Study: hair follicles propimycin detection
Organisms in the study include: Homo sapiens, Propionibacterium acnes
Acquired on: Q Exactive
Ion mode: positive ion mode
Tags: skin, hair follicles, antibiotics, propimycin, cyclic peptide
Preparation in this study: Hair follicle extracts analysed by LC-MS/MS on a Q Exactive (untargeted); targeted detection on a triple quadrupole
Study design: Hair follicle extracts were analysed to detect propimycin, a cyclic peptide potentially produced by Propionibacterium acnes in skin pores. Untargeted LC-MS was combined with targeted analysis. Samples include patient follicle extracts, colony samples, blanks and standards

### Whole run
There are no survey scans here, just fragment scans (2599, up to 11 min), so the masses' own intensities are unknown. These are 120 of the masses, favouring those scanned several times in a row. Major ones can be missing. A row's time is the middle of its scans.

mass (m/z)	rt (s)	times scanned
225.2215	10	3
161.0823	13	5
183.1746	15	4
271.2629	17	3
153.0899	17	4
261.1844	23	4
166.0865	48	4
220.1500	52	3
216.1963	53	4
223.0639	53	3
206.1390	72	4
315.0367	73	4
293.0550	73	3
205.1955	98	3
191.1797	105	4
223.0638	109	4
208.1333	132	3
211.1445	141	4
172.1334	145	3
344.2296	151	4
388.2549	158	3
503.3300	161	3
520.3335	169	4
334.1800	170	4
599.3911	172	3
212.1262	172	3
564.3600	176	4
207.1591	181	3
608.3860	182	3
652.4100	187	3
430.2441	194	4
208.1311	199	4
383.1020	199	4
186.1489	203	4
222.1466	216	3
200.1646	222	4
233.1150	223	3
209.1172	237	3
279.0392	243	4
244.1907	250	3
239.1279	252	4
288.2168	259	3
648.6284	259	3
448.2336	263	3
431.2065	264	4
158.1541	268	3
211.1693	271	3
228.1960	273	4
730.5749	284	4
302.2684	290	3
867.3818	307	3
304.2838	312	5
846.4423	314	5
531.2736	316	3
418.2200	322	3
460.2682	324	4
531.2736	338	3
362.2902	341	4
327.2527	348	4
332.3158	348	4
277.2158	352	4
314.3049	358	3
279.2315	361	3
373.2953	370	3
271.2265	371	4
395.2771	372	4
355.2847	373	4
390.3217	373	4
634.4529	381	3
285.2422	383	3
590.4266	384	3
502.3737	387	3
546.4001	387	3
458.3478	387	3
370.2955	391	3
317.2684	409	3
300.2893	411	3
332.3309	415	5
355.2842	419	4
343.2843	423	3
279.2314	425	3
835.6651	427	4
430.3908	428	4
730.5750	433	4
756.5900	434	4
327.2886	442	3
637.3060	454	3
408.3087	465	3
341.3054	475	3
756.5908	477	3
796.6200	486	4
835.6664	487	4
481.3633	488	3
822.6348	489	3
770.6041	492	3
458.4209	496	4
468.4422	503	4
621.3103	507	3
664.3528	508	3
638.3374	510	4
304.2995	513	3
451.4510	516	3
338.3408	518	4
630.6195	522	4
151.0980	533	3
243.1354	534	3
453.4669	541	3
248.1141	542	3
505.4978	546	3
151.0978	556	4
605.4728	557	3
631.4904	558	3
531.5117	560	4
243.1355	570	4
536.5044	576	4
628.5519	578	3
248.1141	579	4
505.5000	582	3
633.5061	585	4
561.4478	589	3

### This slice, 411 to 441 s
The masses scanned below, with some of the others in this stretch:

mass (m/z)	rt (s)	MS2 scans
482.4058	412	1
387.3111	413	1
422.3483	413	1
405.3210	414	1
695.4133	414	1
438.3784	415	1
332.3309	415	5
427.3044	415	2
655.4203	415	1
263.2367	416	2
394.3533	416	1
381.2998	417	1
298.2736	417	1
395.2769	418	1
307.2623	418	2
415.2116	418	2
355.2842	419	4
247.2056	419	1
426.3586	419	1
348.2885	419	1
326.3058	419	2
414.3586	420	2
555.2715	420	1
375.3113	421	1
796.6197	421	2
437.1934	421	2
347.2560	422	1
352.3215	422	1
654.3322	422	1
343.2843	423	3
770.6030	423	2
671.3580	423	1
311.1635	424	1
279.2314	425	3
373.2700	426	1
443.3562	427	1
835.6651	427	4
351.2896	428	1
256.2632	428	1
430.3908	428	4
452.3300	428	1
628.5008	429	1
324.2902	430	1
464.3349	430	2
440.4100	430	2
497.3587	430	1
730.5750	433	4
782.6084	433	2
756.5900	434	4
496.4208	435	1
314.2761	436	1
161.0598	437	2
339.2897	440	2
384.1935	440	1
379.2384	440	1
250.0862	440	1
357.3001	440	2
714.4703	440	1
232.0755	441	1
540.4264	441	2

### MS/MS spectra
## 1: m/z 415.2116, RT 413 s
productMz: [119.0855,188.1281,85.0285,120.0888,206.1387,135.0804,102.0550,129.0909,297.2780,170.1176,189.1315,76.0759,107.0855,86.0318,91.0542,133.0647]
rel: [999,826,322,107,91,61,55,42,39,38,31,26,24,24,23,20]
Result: Best ion formula, uncertain: C24H31O6+.
Fragment ions:
  85.0285 C4H5O2+
  119.0855 C9H11+
  129.0909 C7H13O2+
  135.0804 C9H11O+

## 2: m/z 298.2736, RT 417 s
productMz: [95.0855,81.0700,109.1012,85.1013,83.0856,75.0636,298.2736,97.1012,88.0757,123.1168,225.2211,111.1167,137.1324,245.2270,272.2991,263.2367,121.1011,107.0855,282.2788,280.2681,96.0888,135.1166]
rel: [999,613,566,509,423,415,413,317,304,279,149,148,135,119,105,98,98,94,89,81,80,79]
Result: Ion formula C18H36NO2+; adduct and structure open.
Structure candidates for C18H35NO2 [M+H]+, most likely first:
  0.17 CCCCCCCCCC(=O)CCCCCCCC(N)=O (in silico)
  0.04 8-(3-octyloxiran-2-yl)octanamide, CCCCCCCCC1OC1CCCCCCCC(N)=O
  0.79 none of these
Fragment ions:
  81.0700 C6H9+
  83.0856 C6H11+
  85.1013 C6H13+
  88.0757 C4H10NO+
  95.0855 C7H11+
  97.1012 C7H13+
  107.0855 C8H11+
  109.1012 C8H13+
  111.1167 C8H15+
  137.1324 C10H17+
  225.2211 C15H29O+ (loss of C3H7NO)
  245.2270 C18H29+ (loss of 2 H2O + NH3)
  263.2367 C18H31O+ (loss of H2O + NH3)
  298.2736 precursor

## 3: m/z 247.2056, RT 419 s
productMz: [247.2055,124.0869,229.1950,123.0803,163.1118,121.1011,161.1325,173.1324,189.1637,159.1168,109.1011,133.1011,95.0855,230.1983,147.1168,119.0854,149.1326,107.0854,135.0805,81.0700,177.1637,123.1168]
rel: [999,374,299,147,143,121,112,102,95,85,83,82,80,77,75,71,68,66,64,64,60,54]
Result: Ion formula C17H27O+; adduct and structure open.
Structure candidates for C17H26O [M+H]+, most likely first:
  0.09 Acetylcedrene, CC(=O)C1=C(C)C2CC3(C1)C(C)CCC3C2(C)C
  0.04 C=C1CCC23CC1C(C)(C)C2C(C(C)=O)CC3C
  0.87 none of these
Fragment ions:
  81.0700 C6H9+
  95.0855 C7H11+
  107.0854 C8H11+
  109.1011 C8H13+
  119.0854 C9H11+
  123.0803 C8H11O+
  133.1011 C10H13+
  135.0805 C9H11O+
  147.1168 C11H15+
  149.1326 C11H17+ (loss of C6H10O)
  159.1168 C12H15+ (loss of C5H12O)
  161.1325 C12H17+ (loss of C5H10O)
  163.1118 C11H15O+ (loss of C6H12)
  173.1324 C13H17+ (loss of C4H10O)
  177.1637 C13H21+ (loss of C4H6O)
  189.1637 C14H21+ (loss of C3H6O)
  229.1950 C17H25+ (loss of H2O)
  247.2055 precursor

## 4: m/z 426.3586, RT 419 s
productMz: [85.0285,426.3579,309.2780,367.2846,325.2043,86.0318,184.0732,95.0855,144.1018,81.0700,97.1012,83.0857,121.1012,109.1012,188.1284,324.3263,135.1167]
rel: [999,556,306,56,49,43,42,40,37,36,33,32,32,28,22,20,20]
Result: Lipid: CAR 18:1 (C25H47NO4, [M+H]+). The chain is known only by its carbons and double bonds.
Fragment ions:
  85.0285 C4H5O2+
  95.0855 C7H11+
  309.2780 C20H37O2+
  367.2846 C22H39O4+ (loss of C3H9N)
  426.3579 precursor

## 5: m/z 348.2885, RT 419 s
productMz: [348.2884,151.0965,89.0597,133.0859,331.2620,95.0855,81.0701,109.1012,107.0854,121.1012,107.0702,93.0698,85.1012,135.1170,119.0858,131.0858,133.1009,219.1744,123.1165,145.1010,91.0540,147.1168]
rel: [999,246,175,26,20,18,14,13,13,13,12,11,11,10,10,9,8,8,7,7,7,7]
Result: By mass alone: 109.1012 C8H13+, 107.0854 C8H11+, 107.0702 C4H11O3+, 95.0855 C7H11+, 89.0597 C4H9O2+, 81.0701 C6H9+. Commonly read as 89.0597 (polyethylene glycol unit), though other structures fit.

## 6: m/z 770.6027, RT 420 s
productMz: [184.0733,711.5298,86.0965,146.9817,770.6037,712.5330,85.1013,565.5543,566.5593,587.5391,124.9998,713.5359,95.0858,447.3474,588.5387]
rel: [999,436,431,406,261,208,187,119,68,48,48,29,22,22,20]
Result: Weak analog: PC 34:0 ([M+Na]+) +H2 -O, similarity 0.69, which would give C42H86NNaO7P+. Neutral losses: C3H9N to 711.5298. By mass alone: 86.0965 C5H12N+, 85.1013 C6H13+.

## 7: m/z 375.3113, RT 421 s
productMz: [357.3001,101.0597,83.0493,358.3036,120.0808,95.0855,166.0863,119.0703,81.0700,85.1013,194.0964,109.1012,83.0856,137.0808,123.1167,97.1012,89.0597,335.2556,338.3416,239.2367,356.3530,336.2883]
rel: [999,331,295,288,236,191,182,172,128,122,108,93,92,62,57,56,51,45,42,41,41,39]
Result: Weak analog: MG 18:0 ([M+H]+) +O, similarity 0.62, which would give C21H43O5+. Candidate ion formulas, none certain: C21H43O5+ 0.83. Top candidate: [M+H]+ of C21H42O5. Under C21H43O5+: assigned product ions: 357.3001 C21H41O4+, 239.2367 C16H31O+, 137.0808 C5H13O4+, 119.0703 C5H11O3+, 109.1012 C8H13+, 101.0597 C5H9O2+, 97.1012 C7H13+, 95.0855 C7H11+, 85.1013 C6H13+, 83.0856 C6H11+, 83.0493 C5H7O+, 81.0700 C6H9+. Neutral losses: H2O to 357.3001.

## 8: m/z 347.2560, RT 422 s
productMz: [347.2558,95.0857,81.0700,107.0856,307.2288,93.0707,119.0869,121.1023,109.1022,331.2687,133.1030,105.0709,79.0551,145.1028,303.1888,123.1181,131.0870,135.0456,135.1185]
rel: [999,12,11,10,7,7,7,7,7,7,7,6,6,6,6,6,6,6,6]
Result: Ion formula C22H35O3+; adduct and structure open. This scan alone may not settle the call.

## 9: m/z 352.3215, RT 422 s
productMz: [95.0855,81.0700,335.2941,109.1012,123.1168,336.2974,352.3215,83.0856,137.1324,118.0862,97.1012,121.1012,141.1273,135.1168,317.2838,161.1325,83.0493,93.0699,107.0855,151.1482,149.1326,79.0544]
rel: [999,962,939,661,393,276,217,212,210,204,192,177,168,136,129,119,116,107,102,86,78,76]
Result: Ion formula C22H42NO2+; adduct and structure open.
Fragment ions:
  79.0544 C6H7+
  81.0700 C6H9+
  83.0493 C5H7O+
  83.0856 C6H11+
  93.0699 C7H9+
  95.0855 C7H11+
  97.1012 C7H13+
  107.0855 C8H11+
  109.1012 C8H13+
  137.1324 C10H17+
  141.1273 C9H17O+
  149.1326 C11H17+
  151.1482 C11H19+
  161.1325 C12H17+
  317.2838 C22H37O+ (loss of H2O + NH3)
  335.2941 C22H39O2+ (loss of NH3)
  352.3215 precursor

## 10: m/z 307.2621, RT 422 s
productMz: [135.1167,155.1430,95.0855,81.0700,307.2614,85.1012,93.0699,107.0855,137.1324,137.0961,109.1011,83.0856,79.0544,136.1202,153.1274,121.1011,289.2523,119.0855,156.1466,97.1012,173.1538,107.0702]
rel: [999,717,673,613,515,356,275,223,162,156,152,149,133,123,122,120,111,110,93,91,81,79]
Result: Ion formula C20H35O2+; adduct and structure open.
Fragment ions:
  79.0544 C6H7+
  81.0700 C6H9+
  83.0856 C6H11+
  85.1012 C6H13+
  93.0699 C7H9+
  95.0855 C7H11+
  97.1012 C7H13+
  107.0855 C8H11+
  109.1011 C8H13+
  119.0855 C9H11+
  137.0961 C9H13O+
  137.1324 C10H17+
  153.1274 C10H17O+
  155.1430 C10H19O+
  173.1538 C10H21O2+
  289.2523 C20H33O+ (loss of H2O)
  307.2614 precursor

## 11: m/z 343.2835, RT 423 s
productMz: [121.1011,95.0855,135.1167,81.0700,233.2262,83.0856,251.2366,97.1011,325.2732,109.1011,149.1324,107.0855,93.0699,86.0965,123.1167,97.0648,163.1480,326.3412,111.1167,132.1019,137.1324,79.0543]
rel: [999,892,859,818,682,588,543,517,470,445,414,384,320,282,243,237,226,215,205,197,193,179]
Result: Neutral losses: H2O to 325.2732. By mass alone: 137.1324 C10H17+, 111.1167 C8H15+, 109.1011 C8H13+, 107.0855 C8H11+, 97.1011 C7H13+, 95.0855 C7H11+, 93.0699 C7H9+, 86.0965 C5H12N+, 83.0856 C6H11+, 81.0700 C6H9+, 79.0543 C6H7+. Commonly read as 86.0965 (leucine or isoleucine immonium), though other structures fit.

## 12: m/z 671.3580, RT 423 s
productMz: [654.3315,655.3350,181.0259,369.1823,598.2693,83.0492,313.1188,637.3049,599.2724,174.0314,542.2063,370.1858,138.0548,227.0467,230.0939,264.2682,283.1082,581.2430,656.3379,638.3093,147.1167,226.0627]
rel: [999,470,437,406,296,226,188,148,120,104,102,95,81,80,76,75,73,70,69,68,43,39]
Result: Candidate ion formulas, none certain: C27H56N2NaO15+ 0.17. Neutral losses: NH3 to 654.3315.

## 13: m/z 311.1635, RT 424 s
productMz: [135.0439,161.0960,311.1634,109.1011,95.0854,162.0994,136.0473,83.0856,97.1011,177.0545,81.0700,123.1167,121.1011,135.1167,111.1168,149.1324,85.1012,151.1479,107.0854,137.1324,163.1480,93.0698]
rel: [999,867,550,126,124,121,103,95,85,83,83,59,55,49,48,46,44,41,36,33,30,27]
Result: Formula C20H22O3, ion [M+H]+. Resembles Avobenzone (c1cc(C(C)(C)C)ccc1C(=O)CC(=O)c1ccc(OC)cc1) but not peak for peak; possibly an isomer.
Fragment ions:
  95.0854 C7H11+
  97.1011 C7H13+
  109.1011 C8H13+
  111.1168 C8H15+
  135.0439 C8H7O2+
  137.1324 C10H17+
  149.1324 C11H17+
  161.0960 C11H13O+
  177.0545 C10H9O3+
  311.1634 precursor

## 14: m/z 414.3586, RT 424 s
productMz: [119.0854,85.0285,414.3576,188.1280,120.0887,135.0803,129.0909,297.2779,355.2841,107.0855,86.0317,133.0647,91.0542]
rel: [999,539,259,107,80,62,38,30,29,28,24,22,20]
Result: [M+H]+ of CAR 17:0, C24H47NO4 (rule-based lipid annotation). The spectrum gives chain length, not branching or attachment site.
Fragment ions:
  85.0285 C4H5O2+
  119.0854 C9H11+
  135.0803 C9H11O+
  188.1280 C9H18NO3+
  414.3576 precursor

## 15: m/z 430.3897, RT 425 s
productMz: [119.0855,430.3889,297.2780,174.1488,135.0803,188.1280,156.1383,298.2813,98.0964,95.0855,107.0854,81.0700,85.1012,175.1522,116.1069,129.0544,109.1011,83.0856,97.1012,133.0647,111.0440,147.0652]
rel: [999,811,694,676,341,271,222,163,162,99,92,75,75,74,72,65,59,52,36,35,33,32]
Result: Best ion formula, uncertain: C25H52NO4+. This scan alone may not settle the call.
Fragment ions:
  81.0700 C6H9+
  83.0856 C6H11+
  85.1012 C6H13+
  95.0855 C7H11+
  98.0964 C6H12N+
  107.0854 C8H11+
  109.1011 C8H13+
  116.1069 C6H14NO+
  119.0855 C9H11+
  129.0544 C6H9O3+
  135.0803 C9H11O+
  156.1383 C9H18NO+
  174.1488 C9H20NO2+
  188.1280 C9H18NO3+
  297.2780 C19H37O2+
  430.3889 precursor

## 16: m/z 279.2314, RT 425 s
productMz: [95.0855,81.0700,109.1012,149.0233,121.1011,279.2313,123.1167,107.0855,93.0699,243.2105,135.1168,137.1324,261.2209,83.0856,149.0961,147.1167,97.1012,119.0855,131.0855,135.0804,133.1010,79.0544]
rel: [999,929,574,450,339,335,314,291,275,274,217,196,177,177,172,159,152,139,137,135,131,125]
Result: Ion formula C18H31O2+; adduct and structure open. Possibly formed in the source.
Fragment ions:
  79.0544 C6H7+
  81.0700 C6H9+
  83.0856 C6H11+
  93.0699 C7H9+
  95.0855 C7H11+
  97.1012 C7H13+
  107.0855 C8H11+
  109.1012 C8H13+
  119.0855 C9H11+
  131.0855 C10H11+
  133.1010 C10H13+
  135.0804 C9H11O+
  137.1324 C10H17+
  147.1167 C11H15+
  149.0961 C10H13O+
  243.2105 C18H27+ (loss of 2 H2O)
  261.2209 C18H29O+ (loss of H2O)
  279.2313 precursor

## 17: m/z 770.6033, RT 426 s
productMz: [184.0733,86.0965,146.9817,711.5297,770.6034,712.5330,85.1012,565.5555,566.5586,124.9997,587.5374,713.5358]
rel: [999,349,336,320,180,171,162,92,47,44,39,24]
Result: Neutral losses: C3H9N to 711.5297. By mass alone: 86.0965 C5H12N+, 85.1012 C6H13+.

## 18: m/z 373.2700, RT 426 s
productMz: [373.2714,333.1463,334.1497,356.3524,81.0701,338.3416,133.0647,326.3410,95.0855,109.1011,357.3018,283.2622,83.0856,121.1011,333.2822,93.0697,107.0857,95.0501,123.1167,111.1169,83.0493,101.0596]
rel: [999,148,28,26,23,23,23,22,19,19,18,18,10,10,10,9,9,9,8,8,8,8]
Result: Ion formula C22H38NaO3+; adduct and structure open. Another ion of the same compound would help confirm this.

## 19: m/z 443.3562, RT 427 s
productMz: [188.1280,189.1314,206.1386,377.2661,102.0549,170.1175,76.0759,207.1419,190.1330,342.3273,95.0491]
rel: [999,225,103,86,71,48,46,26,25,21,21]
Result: Best ion formula, uncertain: C25H48NO5+. What was isolated is the M+1 isotope of that ion.

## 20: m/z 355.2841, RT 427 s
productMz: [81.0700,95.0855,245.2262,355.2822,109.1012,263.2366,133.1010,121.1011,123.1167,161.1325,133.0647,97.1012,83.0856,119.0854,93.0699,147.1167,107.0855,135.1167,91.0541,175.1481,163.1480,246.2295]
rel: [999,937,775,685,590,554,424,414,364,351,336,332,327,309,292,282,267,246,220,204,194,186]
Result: Likely formula C21H38O4 ([M+H]+, ion C21H39O4+).
Fragment ions:
  81.0700 C6H9+
  83.0856 C6H11+
  91.0541 C7H7+
  93.0699 C7H9+
  95.0855 C7H11+
  97.1012 C7H13+
  107.0855 C8H11+
  109.1012 C8H13+
  119.0854 C9H11+
  133.0647 C9H9O+
  133.1010 C10H13+
  147.1167 C11H15+
  161.1325 C12H17+
  163.1480 C12H19+
  175.1481 C13H19+
  245.2262 C18H29+
  263.2366 C18H31O+ (loss of C3H8O3)
  355.2822 precursor

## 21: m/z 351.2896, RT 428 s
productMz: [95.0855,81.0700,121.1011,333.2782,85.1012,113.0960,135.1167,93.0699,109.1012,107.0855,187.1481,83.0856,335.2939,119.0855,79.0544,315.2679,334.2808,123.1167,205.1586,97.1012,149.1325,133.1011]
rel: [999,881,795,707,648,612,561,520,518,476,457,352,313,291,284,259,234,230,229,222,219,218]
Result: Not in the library, but it fragments like FA 20:2 offset by +42.0106 = +C2H2O. Formula C22H38O3, [M+H]+. The link is tentative.
Fragment ions:
  79.0544 C6H7+
  81.0700 C6H9+
  83.0856 C6H11+
  85.1012 C6H13+
  93.0699 C7H9+
  95.0855 C7H11+
  97.1012 C7H13+
  107.0855 C8H11+
  109.1012 C8H13+
  119.0855 C9H11+
  133.1011 C10H13+
  149.1325 C11H17+
  205.1586 C14H21O+
  315.2679 C22H35O+ (loss of 2 H2O)
  333.2782 C22H37O2+ (loss of H2O)

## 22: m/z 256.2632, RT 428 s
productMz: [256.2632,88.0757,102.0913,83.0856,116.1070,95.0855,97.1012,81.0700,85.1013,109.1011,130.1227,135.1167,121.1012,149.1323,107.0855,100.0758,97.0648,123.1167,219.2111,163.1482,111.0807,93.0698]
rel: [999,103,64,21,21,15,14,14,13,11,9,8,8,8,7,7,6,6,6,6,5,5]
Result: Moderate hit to Palmitamide, CCCCCCCCCCCCCCCC(N)=O; C16H33NO as [M+H]+. The formula is firmer than the structure. Lipid shorthand: FA 16:0 amide. Chain isomers are possible.
Fragment ions:
  81.0700 C6H9+
  83.0856 C6H11+
  85.1013 C6H13+
  88.0757 C4H10NO+
  93.0698 C7H9+
  95.0855 C7H11+
  97.1012 C7H13+
  100.0758 C5H10NO+
  102.0913 C5H12NO+
  107.0855 C8H11+
  109.1011 C8H13+
  116.1070 C6H14NO+
  130.1227 C7H16NO+
  256.2632 precursor

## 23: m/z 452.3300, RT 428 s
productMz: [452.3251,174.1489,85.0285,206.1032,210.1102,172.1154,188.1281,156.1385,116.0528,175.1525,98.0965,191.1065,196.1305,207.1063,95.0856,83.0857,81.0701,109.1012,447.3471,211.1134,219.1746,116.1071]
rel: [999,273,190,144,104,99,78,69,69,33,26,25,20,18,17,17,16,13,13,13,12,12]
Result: By mass alone: 98.0965 C6H12N+, 95.0856 C7H11+, 85.0285 C4H5O2+, 83.0857 C6H11+, 81.0701 C6H9+.

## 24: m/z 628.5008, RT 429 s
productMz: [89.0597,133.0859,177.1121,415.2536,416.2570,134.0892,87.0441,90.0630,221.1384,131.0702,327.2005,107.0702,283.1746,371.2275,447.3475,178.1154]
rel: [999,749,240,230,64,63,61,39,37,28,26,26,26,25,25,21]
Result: Likely formula C32H66O10 ([M+NH4]+, ion C32H70NO10+).
Structure candidates for C32H66O10 [M+NH4]+, most likely first:
  0.50 CCCCCCCCCCCCCCOCCOCCOCCOCCOCCOCCOCCOCCOCCO
  0.50 none of these
Fragment ions:
  87.0441 C4H7O2+
  89.0597 C4H9O2+
  133.0859 C6H13O3+
  177.1121 C8H17O4+
  415.2536 C18H39O10+

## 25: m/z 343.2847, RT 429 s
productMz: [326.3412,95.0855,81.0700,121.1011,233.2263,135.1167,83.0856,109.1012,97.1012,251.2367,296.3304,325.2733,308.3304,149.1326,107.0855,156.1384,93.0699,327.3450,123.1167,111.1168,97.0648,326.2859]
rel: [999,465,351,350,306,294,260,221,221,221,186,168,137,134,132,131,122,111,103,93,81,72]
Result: Ion formula C20H39O4+; adduct and structure open.
Fragment ions:
  81.0700 C6H9+
  83.0856 C6H11+
  93.0699 C7H9+
  95.0855 C7H11+
  97.0648 C6H9O+
  97.1012 C7H13+
  107.0855 C8H11+
  109.1012 C8H13+
  111.1168 C8H15+
  149.1326 C11H17+
  233.2263 C17H29+
  251.2367 C17H31O+ (loss of C3H8O3)
  325.2733 C20H37O3+ (loss of H2O)

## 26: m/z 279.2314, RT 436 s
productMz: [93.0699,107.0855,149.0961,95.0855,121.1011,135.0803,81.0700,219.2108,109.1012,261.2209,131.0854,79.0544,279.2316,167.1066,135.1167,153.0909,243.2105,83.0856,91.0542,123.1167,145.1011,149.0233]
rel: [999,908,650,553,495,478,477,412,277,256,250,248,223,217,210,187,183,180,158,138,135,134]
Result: Ion formula C18H31O2+; adduct and structure open. Likely class: Fatty Acyls.
Fragment ions:
  79.0544 C6H7+
  81.0700 C6H9+
  83.0856 C6H11+
  91.0542 C7H7+
  93.0699 C7H9+
  95.0855 C7H11+
  107.0855 C8H11+
  109.1012 C8H13+
  131.0854 C10H11+
  135.0803 C9H11O+
  145.1011 C11H13+
  149.0961 C10H13O+
  153.0909 C9H13O2+
  167.1066 C10H15O2+
  219.2108 C16H27+ (loss of C2H4O2)
  243.2105 C18H27+ (loss of 2 H2O)
  261.2209 C18H29O+ (loss of H2O)
  279.2316 precursor

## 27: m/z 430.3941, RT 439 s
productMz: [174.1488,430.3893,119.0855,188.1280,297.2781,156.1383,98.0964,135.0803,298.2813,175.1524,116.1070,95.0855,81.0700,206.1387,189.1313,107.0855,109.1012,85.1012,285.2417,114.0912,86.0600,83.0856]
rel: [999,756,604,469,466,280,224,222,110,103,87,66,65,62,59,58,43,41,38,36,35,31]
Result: By mass alone: 119.0855 C9H11+, 107.0855 C8H11+, 98.0964 C6H12N+, 95.0855 C7H11+, 81.0700 C6H9+.

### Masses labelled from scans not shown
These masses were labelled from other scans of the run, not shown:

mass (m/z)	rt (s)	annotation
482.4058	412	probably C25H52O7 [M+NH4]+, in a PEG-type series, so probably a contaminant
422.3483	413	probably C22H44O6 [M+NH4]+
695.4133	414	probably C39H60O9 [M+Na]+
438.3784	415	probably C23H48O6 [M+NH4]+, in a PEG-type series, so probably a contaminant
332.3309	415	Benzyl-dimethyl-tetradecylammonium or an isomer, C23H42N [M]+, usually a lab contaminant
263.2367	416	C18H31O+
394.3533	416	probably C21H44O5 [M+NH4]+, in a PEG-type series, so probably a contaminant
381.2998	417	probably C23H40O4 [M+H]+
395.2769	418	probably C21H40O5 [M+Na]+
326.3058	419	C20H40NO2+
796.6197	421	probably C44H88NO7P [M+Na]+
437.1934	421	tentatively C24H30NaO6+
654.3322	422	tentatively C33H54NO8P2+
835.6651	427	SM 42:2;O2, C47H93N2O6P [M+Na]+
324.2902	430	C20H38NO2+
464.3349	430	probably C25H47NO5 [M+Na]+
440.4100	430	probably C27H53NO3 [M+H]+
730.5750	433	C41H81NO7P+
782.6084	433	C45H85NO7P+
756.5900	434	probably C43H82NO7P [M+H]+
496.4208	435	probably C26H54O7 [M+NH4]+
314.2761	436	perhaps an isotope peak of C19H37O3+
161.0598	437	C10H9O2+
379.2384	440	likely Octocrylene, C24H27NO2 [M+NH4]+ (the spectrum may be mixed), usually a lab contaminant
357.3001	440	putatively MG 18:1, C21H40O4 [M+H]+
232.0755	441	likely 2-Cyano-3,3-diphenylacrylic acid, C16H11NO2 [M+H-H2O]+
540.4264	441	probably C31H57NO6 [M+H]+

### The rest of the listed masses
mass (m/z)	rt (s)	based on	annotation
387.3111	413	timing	probably [M+H-H2O]+ of the molecule that gives 422.3483 (C22H44O6)
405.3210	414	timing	probably [M+H]+ of the molecule that gives 422.3483 (C22H44O6)
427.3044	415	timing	probably [M+Na]+ of the molecule that gives 422.3483 (C22H44O6)
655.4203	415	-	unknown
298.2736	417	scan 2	C18H36NO2+
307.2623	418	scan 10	C20H35O2+
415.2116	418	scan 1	tentatively C24H31O6+
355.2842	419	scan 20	probably C21H38O4 [M+H]+
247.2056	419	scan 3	C17H27O+
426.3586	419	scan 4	CAR 18:1, C25H47NO4 [M+H]+
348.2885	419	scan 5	unknown
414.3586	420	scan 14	CAR 17:0, C24H47NO4 [M+H]+
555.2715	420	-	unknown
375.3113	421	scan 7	unknown
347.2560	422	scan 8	probably C22H35O3+
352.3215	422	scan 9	C22H42NO2+
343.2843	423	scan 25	C20H39O4+
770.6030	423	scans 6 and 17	unknown
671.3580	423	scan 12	unknown
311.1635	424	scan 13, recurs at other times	tentatively Avobenzone or an isomer, C20H22O3 [M+H]+ (perhaps background, or a peak's tail)
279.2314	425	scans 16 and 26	C18H31O2+
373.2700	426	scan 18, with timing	probably [M+Na]+ of the molecule that gives 351.2896 (C22H38O3)
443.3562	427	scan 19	perhaps an isotope peak of C25H48NO5+
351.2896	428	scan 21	probably C22H38O3 [M+H]+
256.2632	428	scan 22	tentatively Palmitamide or an isomer, C16H33NO [M+H]+, usually a lab contaminant
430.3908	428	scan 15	tentatively C25H52NO4+
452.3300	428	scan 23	unknown
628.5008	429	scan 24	probably C32H66O10 [M+NH4]+
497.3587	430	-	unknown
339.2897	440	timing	probably [M+H-H2O]+ of the molecule that gives 357.3001 (putatively MG 18:1)
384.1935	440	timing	probably [M+Na]+ of the molecule that gives 379.2384 (likely Octocrylene), usually a lab contaminant
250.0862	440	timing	probably [M+H]+ of the molecule that gives 232.0755 (likely 2-Cyano-3,3-diphenylacrylic acid)
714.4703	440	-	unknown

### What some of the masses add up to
- At 413 s, 4 masses probably come from one molecule, C22H44O6: 422.3483 [M+NH4]+, 405.3210 [M+H]+, 427.3044 [M+Na]+ and 387.3111 [M+H-H2O]+.
- At 428 s, 2 masses probably come from one molecule, C22H38O3: 351.2896 [M+H]+ and 373.2700 [M+Na]+.
- At 440 s, 2 masses probably come from one molecule, likely Octocrylene (C24H27NO2), usually a lab contaminant: 379.2384 [M+NH4]+ and 384.1935 [M+Na]+.
- At 440 s, 2 masses probably come from one molecule, putatively MG 18:1 (C21H40O4): 357.3001 [M+H]+ and 339.2897 [M+H-H2O]+.
- At 441 s, 2 masses probably come from one molecule, likely 2-Cyano-3,3-diphenylacrylic acid (C16H11NO2): 232.0755 [M+H-H2O]+ and 250.0862 [M+H]+.